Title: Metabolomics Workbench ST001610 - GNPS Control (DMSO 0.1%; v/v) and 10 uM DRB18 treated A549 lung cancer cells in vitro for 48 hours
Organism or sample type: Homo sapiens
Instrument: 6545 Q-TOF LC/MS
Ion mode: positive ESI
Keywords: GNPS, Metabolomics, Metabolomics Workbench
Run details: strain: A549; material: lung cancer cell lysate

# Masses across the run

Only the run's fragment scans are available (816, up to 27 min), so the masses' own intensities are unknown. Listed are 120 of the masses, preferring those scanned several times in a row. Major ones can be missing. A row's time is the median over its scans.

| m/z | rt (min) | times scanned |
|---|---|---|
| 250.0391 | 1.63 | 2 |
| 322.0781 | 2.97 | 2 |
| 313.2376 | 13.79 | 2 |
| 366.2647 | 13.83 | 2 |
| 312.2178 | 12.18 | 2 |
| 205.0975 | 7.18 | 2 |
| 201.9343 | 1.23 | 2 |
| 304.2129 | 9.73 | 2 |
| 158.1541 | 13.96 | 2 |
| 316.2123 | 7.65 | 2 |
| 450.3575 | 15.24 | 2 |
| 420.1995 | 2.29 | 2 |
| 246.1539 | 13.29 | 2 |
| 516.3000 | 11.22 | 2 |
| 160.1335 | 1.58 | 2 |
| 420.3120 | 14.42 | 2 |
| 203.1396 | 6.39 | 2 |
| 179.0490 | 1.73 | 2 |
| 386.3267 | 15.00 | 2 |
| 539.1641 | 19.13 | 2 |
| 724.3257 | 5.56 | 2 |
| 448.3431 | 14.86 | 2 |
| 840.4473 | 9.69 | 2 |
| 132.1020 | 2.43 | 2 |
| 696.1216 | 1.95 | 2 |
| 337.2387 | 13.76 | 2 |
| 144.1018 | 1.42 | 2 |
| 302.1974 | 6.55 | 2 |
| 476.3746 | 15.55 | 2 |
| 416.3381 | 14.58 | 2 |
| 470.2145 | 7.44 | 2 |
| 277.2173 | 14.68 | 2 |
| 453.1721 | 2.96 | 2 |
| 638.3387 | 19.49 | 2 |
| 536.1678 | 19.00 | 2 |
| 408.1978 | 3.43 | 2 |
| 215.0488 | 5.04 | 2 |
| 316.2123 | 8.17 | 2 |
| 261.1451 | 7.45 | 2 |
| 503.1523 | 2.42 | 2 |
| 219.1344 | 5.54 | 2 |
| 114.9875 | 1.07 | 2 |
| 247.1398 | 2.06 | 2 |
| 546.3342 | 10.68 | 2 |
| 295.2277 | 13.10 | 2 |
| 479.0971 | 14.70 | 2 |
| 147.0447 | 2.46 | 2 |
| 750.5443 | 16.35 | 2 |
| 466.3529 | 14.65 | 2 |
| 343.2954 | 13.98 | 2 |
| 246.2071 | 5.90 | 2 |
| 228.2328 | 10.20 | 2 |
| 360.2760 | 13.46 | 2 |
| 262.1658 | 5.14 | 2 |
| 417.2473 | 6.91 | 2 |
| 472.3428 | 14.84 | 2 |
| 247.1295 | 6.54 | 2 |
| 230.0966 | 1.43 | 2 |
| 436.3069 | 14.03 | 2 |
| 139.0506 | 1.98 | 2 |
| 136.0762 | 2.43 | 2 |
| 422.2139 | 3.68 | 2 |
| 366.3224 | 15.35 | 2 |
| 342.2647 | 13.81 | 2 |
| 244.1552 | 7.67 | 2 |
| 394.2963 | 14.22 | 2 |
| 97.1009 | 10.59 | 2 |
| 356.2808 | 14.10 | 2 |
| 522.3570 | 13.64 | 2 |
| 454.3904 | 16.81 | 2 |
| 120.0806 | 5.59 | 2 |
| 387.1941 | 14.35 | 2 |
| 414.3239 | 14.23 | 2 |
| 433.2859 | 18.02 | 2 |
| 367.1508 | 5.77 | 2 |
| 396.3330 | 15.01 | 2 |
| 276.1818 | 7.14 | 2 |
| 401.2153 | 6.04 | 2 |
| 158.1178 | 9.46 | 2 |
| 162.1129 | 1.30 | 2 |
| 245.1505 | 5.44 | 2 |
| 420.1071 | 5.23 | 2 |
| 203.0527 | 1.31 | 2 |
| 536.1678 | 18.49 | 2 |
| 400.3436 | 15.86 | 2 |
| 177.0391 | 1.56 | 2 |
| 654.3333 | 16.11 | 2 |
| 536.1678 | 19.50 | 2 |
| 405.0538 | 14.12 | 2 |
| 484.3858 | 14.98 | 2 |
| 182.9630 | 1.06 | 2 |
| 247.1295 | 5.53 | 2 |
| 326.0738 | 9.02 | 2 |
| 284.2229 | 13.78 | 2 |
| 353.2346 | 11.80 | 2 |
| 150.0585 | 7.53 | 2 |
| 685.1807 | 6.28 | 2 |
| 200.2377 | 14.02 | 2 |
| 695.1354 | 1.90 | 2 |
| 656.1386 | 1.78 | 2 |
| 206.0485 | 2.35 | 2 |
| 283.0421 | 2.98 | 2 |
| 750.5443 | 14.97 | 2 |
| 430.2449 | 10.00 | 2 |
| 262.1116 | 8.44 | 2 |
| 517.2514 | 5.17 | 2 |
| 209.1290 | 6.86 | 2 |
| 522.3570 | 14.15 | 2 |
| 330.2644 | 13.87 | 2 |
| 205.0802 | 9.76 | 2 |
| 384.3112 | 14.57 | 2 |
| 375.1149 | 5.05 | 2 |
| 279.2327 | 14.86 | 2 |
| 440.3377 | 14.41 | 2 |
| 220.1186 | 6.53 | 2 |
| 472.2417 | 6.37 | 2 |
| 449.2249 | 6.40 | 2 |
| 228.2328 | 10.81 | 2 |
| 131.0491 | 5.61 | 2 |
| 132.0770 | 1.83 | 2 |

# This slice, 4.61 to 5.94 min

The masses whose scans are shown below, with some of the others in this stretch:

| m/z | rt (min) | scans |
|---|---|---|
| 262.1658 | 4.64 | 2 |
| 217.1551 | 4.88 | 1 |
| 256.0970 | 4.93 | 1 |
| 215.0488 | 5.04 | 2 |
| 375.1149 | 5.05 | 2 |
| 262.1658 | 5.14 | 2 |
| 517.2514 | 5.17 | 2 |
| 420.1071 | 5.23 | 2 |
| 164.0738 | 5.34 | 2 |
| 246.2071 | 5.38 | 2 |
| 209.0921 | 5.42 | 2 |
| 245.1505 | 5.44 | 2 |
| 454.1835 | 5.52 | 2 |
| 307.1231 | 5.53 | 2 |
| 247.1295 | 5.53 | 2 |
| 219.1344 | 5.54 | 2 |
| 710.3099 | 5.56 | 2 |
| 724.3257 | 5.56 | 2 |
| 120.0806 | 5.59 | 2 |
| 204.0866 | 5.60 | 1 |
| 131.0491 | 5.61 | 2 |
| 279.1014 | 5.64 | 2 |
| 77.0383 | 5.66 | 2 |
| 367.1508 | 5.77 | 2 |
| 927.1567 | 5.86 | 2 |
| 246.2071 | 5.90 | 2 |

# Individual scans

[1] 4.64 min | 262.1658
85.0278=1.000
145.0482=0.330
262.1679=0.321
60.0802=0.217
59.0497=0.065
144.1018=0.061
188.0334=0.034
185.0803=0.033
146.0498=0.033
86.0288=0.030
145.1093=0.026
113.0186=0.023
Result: Fragments are those of a acylcarnitine. Mass fits CAR 5:0;O, C12H23NO5, as [M+H]+.
Assigned peaks:
m/z 59.0497 C3H7O+
m/z 60.0802 C3H10N+
m/z 85.0278 C4H5O2+
m/z 144.1018 C7H14NO2+

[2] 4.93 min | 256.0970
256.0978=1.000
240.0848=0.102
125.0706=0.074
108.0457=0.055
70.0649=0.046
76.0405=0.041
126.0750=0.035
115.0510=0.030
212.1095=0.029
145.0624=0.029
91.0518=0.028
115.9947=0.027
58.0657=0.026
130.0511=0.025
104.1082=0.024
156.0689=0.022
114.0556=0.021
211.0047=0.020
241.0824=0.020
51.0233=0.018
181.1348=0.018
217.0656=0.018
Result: Fragments with one fitting formula: 114.0556 C5H8NO2+, 70.0649 C4H8N+, 58.0657 C3H8N+, 51.0233 C4H3+.

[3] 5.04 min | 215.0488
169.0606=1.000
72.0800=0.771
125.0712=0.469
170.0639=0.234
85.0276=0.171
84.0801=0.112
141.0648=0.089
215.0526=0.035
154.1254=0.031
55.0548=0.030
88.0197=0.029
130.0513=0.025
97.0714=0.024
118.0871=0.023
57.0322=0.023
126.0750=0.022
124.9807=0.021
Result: Ion formula probably C8H11N2O3S+. This spectrum alone may not be enough to confirm it. Estimated probability 0.66.
Assigned peaks:
m/z 84.0801 C5H10N+
m/z 85.0276 C4H5O2+
m/z 125.0712 C6H9N2O+
m/z 141.0648 C6H9N2O2+
m/z 169.0606 C7H9N2O3+

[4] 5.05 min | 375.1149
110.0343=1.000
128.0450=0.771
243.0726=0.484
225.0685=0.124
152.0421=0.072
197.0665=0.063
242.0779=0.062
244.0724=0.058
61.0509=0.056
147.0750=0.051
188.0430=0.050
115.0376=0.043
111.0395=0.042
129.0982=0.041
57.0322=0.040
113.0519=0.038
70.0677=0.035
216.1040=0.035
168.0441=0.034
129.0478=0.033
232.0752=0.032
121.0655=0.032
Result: Tentatively Nc1c(C(=O)NC(CC(=O)O)C(=O)O)ncn1C1OC(CO)C(O)C1O (C13H18N4O9, [M+H]+). Estimated probability 0.70. Class: Purine nucleosides.
Possible structures for C13H18N4O9 [M+H]+ (probability):
Nc1c(C(=O)NC(CC(=O)O)C(=O)O)ncn1C1OC(CO)C(O)C1O, p=0.70
not listed, p=0.30
Assigned peaks:
m/z 110.0343 C4H4N3O+
m/z 128.0450 C4H6N3O2+
m/z 243.0726 C8H11N4O5+
m/z 244.0724 C12H10N3O3+

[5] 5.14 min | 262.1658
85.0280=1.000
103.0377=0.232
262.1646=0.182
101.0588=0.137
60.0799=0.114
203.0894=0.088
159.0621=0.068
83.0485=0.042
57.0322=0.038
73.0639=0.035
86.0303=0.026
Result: CAR 5:0;O, C12H23NO5, [M+H]+; acylcarnitine by its class-specific fragments.
Assigned peaks:
m/z 60.0799 C3H10N+
m/z 83.0485 C5H7O+
m/z 85.0280 C4H5O2+
m/z 101.0588 C5H9O2+
m/z 262.1646 precursor

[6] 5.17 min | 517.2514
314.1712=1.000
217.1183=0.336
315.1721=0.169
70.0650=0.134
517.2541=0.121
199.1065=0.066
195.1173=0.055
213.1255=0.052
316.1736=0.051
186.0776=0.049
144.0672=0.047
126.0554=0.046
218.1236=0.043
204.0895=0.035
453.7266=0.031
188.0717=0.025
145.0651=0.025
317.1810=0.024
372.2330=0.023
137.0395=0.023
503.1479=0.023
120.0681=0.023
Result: Ion C22H37N4O10+, likely [M+H]+ of C22H36N4O10; structure open. Estimated probability 0.97. Class: Polypeptides.
Possible structures for C22H36N4O10 [M+H]+ (probability):
CC(=O)NC1C(OC(C)C(NC(=O)C2CCCN2C(=O)C2CCCN2)C(=O)O)OC(CO)C(O)C1O (in silico), p=0.22
not listed, p=0.78
Assigned peaks:
m/z 70.0650 C4H8N+
m/z 126.0554 C6H8NO2+
m/z 195.1173 C15H15+
m/z 199.1065 C9H15N2O3+
m/z 217.1183 C9H17N2O4+
m/z 314.1712 C14H24N3O5+
m/z 517.2541 precursor

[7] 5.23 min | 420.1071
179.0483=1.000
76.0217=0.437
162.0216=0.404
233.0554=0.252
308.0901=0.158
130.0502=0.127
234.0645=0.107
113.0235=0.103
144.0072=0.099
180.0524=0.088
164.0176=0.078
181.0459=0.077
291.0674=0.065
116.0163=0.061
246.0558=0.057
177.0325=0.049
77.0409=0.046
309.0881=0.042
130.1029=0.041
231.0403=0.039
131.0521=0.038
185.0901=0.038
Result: Ion C15H22N3O9S+, likely [M+H]+ of C15H21N3O9S; structure open. Estimated probability 0.87. Class: Carboxylic acids and derivatives.
Assigned peaks:
m/z 76.0217 C2H6NS+
m/z 77.0409 C3H9S+
m/z 113.0235 C5H5O3+
m/z 116.0163 C4H6NOS+
m/z 130.0502 C5H8NO3+
m/z 162.0216 C5H8NO3S+
m/z 181.0459 C4H9N2O6+
m/z 233.0554 C11H9N2O4+
m/z 234.0645 C14H8N3O+
m/z 246.0558 C4H12N3O9+
m/z 308.0901 C10H18N3O6S+
m/z 309.0881 C14H17N2O4S+

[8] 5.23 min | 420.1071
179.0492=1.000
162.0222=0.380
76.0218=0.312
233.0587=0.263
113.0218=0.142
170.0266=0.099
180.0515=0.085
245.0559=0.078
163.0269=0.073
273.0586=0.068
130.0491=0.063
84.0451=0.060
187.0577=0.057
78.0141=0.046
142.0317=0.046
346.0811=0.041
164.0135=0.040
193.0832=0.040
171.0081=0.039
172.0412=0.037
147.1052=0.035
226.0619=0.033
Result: Ion C15H22N3O9S+, likely [M+H]+ of C15H21N3O9S; structure open. Estimated probability 0.86.
Assigned peaks:
m/z 76.0218 C2H6NS+
m/z 84.0451 C4H6NO+
m/z 113.0218 C3H3N3O2+•
m/z 130.0491 C5H8NO3+
m/z 142.0317 C6H8NOS+
m/z 162.0222 C5H8NO3S+
m/z 170.0266 C7H8NO2S+
m/z 187.0577 C12H11S+
m/z 233.0587 C8H13N2O4S+
m/z 245.0559 C12H9N2O4+

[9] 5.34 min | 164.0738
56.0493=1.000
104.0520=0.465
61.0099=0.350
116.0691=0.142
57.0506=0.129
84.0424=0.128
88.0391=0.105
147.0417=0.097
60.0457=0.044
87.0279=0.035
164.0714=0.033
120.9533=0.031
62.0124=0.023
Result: Composition C6H14NO2S+; not identified further. Estimated probability 1.00.
Assigned peaks:
m/z 56.0493 C3H6N+
m/z 61.0099 C2H5S+
m/z 88.0391 C3H6NO2+
m/z 104.0520 C4H10NS+

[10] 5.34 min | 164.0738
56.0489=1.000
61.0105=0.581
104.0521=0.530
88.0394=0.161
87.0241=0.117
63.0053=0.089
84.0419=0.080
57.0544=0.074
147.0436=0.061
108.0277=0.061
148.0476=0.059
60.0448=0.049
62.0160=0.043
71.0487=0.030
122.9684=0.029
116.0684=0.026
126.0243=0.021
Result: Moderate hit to Methionine methyl ester, COC(=O)C(N)CCSC; C6H13NO2S as [M+H]+. The formula is firmer than the structure.
Assigned peaks:
m/z 56.0489 C3H6N+
m/z 61.0105 C2H5S+
m/z 88.0394 C3H6NO2+
m/z 104.0521 C4H10NS+

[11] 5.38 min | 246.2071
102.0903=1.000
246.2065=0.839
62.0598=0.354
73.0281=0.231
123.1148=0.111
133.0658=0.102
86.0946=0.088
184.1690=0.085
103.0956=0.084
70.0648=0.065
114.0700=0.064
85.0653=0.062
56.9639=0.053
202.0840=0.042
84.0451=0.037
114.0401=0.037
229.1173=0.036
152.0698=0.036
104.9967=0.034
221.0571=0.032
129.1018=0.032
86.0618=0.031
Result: Tentatively CC1(C)CC(OCCO)CC(C)(C)N1CCO (C13H27NO3, [M+H]+). Estimated probability 0.68.
Possible structures for C13H27NO3 [M+H]+ (probability):
CC1(C)CC(OCCO)CC(C)(C)N1CCO, p=0.68
1,3-bis(2-hydroxyethyl)-2,2,6,6-tetramethylpiperidin-4-ol, CC1(C)CC(O)C(CCO)C(C)(C)N1CCO, p=0.03
not listed, p=0.29
Assigned peaks:
m/z 62.0598 C2H8NO+
m/z 70.0648 C4H8N+
m/z 73.0281 C3H5O2+
m/z 85.0653 C5H9O+
m/z 102.0903 C5H12NO+
m/z 184.1690 C11H22NO+
m/z 246.2065 precursor

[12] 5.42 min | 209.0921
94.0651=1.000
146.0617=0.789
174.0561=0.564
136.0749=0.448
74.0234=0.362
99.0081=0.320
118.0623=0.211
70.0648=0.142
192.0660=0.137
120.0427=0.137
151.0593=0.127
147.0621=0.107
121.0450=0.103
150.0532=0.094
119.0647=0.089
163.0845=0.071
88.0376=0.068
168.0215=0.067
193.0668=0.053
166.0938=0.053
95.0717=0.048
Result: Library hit: Kynurenine; C10H12N2O3; [M+H]+; c1(N)ccccc1C(=O)CC(N)C(=O)O.
Assigned peaks:
m/z 74.0234 C2H4NO2+
m/z 94.0651 C6H8N+ (piece *c1ccccc1N)
m/z 99.0081 C4H3O3+
m/z 136.0749 C8H10NO+ (piece *CC(=O)c1ccccc1N)
m/z 192.0660 C10H10NO3+

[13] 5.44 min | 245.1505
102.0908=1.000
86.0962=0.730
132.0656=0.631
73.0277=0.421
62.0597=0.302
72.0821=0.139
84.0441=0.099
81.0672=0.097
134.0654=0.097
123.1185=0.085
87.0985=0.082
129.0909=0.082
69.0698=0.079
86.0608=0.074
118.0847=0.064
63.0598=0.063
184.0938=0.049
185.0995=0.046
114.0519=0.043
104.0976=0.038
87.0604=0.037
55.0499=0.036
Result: Ion C11H21N2O4+, likely [M+H]+ of C11H20N2O4; structure open. Estimated probability 0.94. Class: Carboxylic acids and derivatives.
Possible structures for C11H20N2O4 [M+H]+ (probability):
CC(C)CC(N)C(=O)N1CC(O)CC1C(=O)O, p=0.21
isoleucyl-hydroxyproline, CCC(C)C(N)C(=O)N1CC(O)CC1C(=O)O, p=0.15
not listed, p=0.64
Assigned peaks:
m/z 62.0597 C2H8NO+
m/z 69.0698 C5H9+
m/z 73.0277 C3H5O2+
m/z 84.0441 C4H6NO+
m/z 86.0608 C4H8NO+
m/z 86.0962 C5H12N+
m/z 102.0908 C5H12NO+
m/z 129.0909 C7H13O2+
m/z 132.0656 C5H10NO3+

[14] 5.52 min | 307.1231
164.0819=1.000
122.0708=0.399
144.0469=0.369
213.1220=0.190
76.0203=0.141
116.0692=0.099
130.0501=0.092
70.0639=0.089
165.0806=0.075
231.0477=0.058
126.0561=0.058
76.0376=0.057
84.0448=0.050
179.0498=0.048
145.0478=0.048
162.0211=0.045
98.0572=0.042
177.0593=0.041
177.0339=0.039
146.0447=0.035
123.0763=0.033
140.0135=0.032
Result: Ion formula probably C14H19N4O2S+. Estimated probability 0.77.
Possible structures for C14H19N4O2S [M]+ (probability):
CC(=O)Nc1nc(C)ncc1C[n+]1csc(CCO)c1C (in silico), p=0.16
CC(=O)OCCc1sc[n+](Cc2cnc(C)nc2N)c1C, p=0.08
CC(=O)Nc1ccc(C[n+]2csc(CCO)c2C)c(N)n1, p=0.03
not listed, p=0.73
Assigned peaks:
m/z 84.0448 C4H6NO+
m/z 122.0708 C6H8N3+
m/z 144.0469 C6H10NOS+
m/z 164.0819 C8H10N3O+
m/z 165.0806 C4H13N4OS+

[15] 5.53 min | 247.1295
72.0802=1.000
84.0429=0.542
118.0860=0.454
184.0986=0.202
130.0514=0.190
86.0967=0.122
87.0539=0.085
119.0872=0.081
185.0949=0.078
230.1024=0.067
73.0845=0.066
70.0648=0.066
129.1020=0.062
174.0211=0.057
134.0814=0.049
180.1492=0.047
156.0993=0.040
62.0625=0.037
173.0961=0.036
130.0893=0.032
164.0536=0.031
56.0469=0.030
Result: Neutral losses: C5H7NO3 to 118.0860. Fragments with one fitting formula: 118.0860 C5H12NO2+, 86.0967 C5H12N+, 72.0802 C4H10N+, 70.0648 C4H8N+.

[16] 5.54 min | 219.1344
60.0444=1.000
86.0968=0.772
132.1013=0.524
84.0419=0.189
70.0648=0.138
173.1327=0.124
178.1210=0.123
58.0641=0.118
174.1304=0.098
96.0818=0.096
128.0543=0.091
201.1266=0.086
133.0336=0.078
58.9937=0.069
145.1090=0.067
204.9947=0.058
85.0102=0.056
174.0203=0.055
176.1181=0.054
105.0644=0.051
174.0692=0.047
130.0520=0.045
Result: Ion C9H19N2O4+, likely [M+H]+ of C9H18N2O4; structure open. Estimated probability 0.93. Class: Carboxylic acids and derivatives. This scan alone may not settle the call.
Assigned peaks:
m/z 58.0641 C3H8N+
m/z 60.0444 C2H6NO+
m/z 70.0648 C4H8N+
m/z 86.0968 C5H12N+
m/z 132.1013 C6H14NO2+

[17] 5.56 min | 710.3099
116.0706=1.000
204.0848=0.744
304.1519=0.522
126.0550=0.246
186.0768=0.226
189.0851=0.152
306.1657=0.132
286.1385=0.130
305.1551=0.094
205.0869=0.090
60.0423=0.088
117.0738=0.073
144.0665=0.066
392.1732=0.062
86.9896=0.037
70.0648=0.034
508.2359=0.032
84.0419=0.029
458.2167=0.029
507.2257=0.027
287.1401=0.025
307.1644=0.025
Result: Ion C28H48N5O16+, likely [M+H]+ of C28H47N5O16; structure open. Estimated probability 0.81.
Assigned peaks:
m/z 116.0706 C5H10NO2+
m/z 126.0550 C6H8NO2+
m/z 286.1385 C12H20N3O5+
m/z 306.1657 C12H24N3O6+

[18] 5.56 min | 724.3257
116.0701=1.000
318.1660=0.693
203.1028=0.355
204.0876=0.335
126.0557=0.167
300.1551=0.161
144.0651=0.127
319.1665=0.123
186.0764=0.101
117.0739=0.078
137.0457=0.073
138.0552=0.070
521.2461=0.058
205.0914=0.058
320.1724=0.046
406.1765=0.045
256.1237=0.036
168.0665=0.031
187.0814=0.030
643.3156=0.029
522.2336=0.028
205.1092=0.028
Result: Fragments with one fitting formula: 144.0651 C6H10NO3+, 138.0552 C7H8NO2+, 126.0557 C6H8NO2+, 116.0701 C5H10NO2+.

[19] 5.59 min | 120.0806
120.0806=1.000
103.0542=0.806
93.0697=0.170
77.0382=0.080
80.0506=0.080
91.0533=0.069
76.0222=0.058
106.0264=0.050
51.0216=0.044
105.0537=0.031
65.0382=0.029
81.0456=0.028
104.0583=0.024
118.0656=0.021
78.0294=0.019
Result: Composition C8H10N+; not identified further. Estimated probability 1.00.
Assigned peaks:
m/z 77.0382 C6H5+
m/z 91.0533 C7H7+
m/z 93.0697 C7H9+
m/z 103.0542 C8H7+
m/z 120.0806 precursor

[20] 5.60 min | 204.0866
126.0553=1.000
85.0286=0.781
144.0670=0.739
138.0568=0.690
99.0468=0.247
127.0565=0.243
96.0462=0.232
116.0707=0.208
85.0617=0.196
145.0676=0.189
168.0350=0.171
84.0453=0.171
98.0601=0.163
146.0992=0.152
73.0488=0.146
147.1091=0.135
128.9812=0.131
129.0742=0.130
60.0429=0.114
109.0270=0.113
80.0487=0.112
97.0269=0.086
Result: Composition C8H14NO5+; not identified further.

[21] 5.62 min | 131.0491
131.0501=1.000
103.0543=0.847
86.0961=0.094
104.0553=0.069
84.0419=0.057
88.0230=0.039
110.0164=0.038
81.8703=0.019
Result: Neutral losses: CO to 103.0543. Fragments with one fitting formula: 103.0543 C8H7+.

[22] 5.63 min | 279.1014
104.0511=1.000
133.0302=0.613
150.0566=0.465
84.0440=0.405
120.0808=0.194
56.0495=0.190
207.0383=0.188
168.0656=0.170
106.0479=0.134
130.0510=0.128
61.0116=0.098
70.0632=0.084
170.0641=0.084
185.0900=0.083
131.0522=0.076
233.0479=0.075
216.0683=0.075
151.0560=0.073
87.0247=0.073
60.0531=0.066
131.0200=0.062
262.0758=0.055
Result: Composition C10H19N2O5S+; not identified further. This scan alone may not settle the call.

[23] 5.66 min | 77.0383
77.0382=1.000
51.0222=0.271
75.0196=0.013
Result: Tentatively Phenol, Oc1ccccc1 (C6H6O, [M+H-H2O]+). This scan alone may not settle the call. Estimated probability 0.55.
Possible structures for C6H6O [M+H-H2O]+ (probability):
Phenol, Oc1ccccc1, p=0.55
not listed, p=0.45
Assigned peaks:
m/z 51.0222 C4H3+
m/z 77.0382 precursor

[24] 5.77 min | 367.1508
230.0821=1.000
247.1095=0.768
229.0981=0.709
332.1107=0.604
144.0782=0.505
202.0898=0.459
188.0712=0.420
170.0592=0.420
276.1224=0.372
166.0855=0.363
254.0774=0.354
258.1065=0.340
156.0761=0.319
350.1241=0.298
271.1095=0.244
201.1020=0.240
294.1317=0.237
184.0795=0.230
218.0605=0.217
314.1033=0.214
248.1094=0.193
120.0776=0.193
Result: [M+H]+ of C17H22N2O7; probably 1-beta-D-Glucopyranosyl-L-tryptophan, NC(Cc1cn(C2OC(CO)C(O)C(O)C2O)c2ccccc12)C(=O)O or a near isomer. Estimated probability 0.72.
Assigned peaks:
m/z 166.0855 C9H12NO2+
m/z 170.0592 C11H8NO+
m/z 188.0712 C11H10NO2+
m/z 201.1020 C12H13N2O+
m/z 218.0605 C15H8NO+
m/z 229.0981 C13H13N2O2+
m/z 230.0821 C13H12NO3+
m/z 254.0774 C12H14O6+•
m/z 276.1224 C15H18NO4+
m/z 294.1317 C15H20NO5+
m/z 314.1033 C17H16NO5+
m/z 332.1107 C17H18NO6+
m/z 350.1241 C17H20NO7+

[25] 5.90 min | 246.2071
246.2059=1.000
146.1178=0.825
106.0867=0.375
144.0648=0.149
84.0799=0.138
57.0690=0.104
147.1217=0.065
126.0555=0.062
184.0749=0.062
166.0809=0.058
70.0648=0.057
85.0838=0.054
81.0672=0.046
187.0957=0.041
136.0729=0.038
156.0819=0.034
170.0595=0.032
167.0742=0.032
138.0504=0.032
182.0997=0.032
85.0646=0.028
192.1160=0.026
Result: Ion formula probably C13H28NO3+. This scan alone may not settle the call. Estimated probability 0.90.
Assigned peaks:
m/z 57.0690 C4H9+
m/z 70.0648 C4H8N+
m/z 84.0799 C5H10N+
m/z 106.0867 C4H12NO2+
m/z 146.1178 C7H16NO2+
m/z 246.2059 precursor

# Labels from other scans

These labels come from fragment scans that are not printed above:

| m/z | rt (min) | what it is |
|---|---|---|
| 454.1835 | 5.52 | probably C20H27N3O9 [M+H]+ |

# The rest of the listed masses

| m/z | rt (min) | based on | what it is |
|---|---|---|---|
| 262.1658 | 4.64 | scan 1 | CAR 5:0;O, C12H23NO5 [M+H]+ |
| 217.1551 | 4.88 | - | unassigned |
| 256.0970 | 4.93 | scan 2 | unassigned |
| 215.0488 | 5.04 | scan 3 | tentatively C8H11N2O3S+ |
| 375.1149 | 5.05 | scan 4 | tentatively Nc1c(C(=O)NC(CC(=O)O)C(=O)O)ncn1C1OC(CO)C(O)C1O, C13H18N4O9 [M+H]+ |
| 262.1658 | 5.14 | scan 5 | CAR 5:0;O, C12H23NO5 [M+H]+ |
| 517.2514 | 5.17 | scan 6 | probably C22H36N4O10 [M+H]+ |
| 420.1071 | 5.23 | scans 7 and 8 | probably C15H21N3O9S [M+H]+ |
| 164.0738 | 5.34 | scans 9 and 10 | tentatively Methionine methyl ester or an isomer, C6H13NO2S [M+H]+ |
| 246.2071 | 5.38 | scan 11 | tentatively CC1(C)CC(OCCO)CC(C)(C)N1CCO, C13H27NO3 [M+H]+, usually a lab contaminant |
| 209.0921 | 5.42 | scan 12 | putatively Kynurenine, C10H12N2O3 [M+H]+ |
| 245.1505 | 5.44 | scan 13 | probably C11H20N2O4 [M+H]+ |
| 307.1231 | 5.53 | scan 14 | tentatively C14H19N4O2S+ |
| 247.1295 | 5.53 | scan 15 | unassigned |
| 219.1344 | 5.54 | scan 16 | probably C9H18N2O4 [M+H]+ |
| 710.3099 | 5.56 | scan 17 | probably C28H47N5O16 [M+H]+ |
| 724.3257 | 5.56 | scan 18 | unassigned |
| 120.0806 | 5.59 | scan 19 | C8H10N+ |
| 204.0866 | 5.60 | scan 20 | probably C8H14NO5+ |
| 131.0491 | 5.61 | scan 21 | unassigned |
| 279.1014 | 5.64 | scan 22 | probably C10H19N2O5S+ |
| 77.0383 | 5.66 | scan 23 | tentatively Phenol, C6H6O [M+H-H2O]+ |
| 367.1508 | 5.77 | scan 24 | likely 1-beta-D-Glucopyranosyl-L-tryptophan or an isomer, C17H22N2O7 [M+H]+ |
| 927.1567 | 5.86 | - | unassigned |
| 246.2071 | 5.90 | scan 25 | tentatively C13H28NO3+ |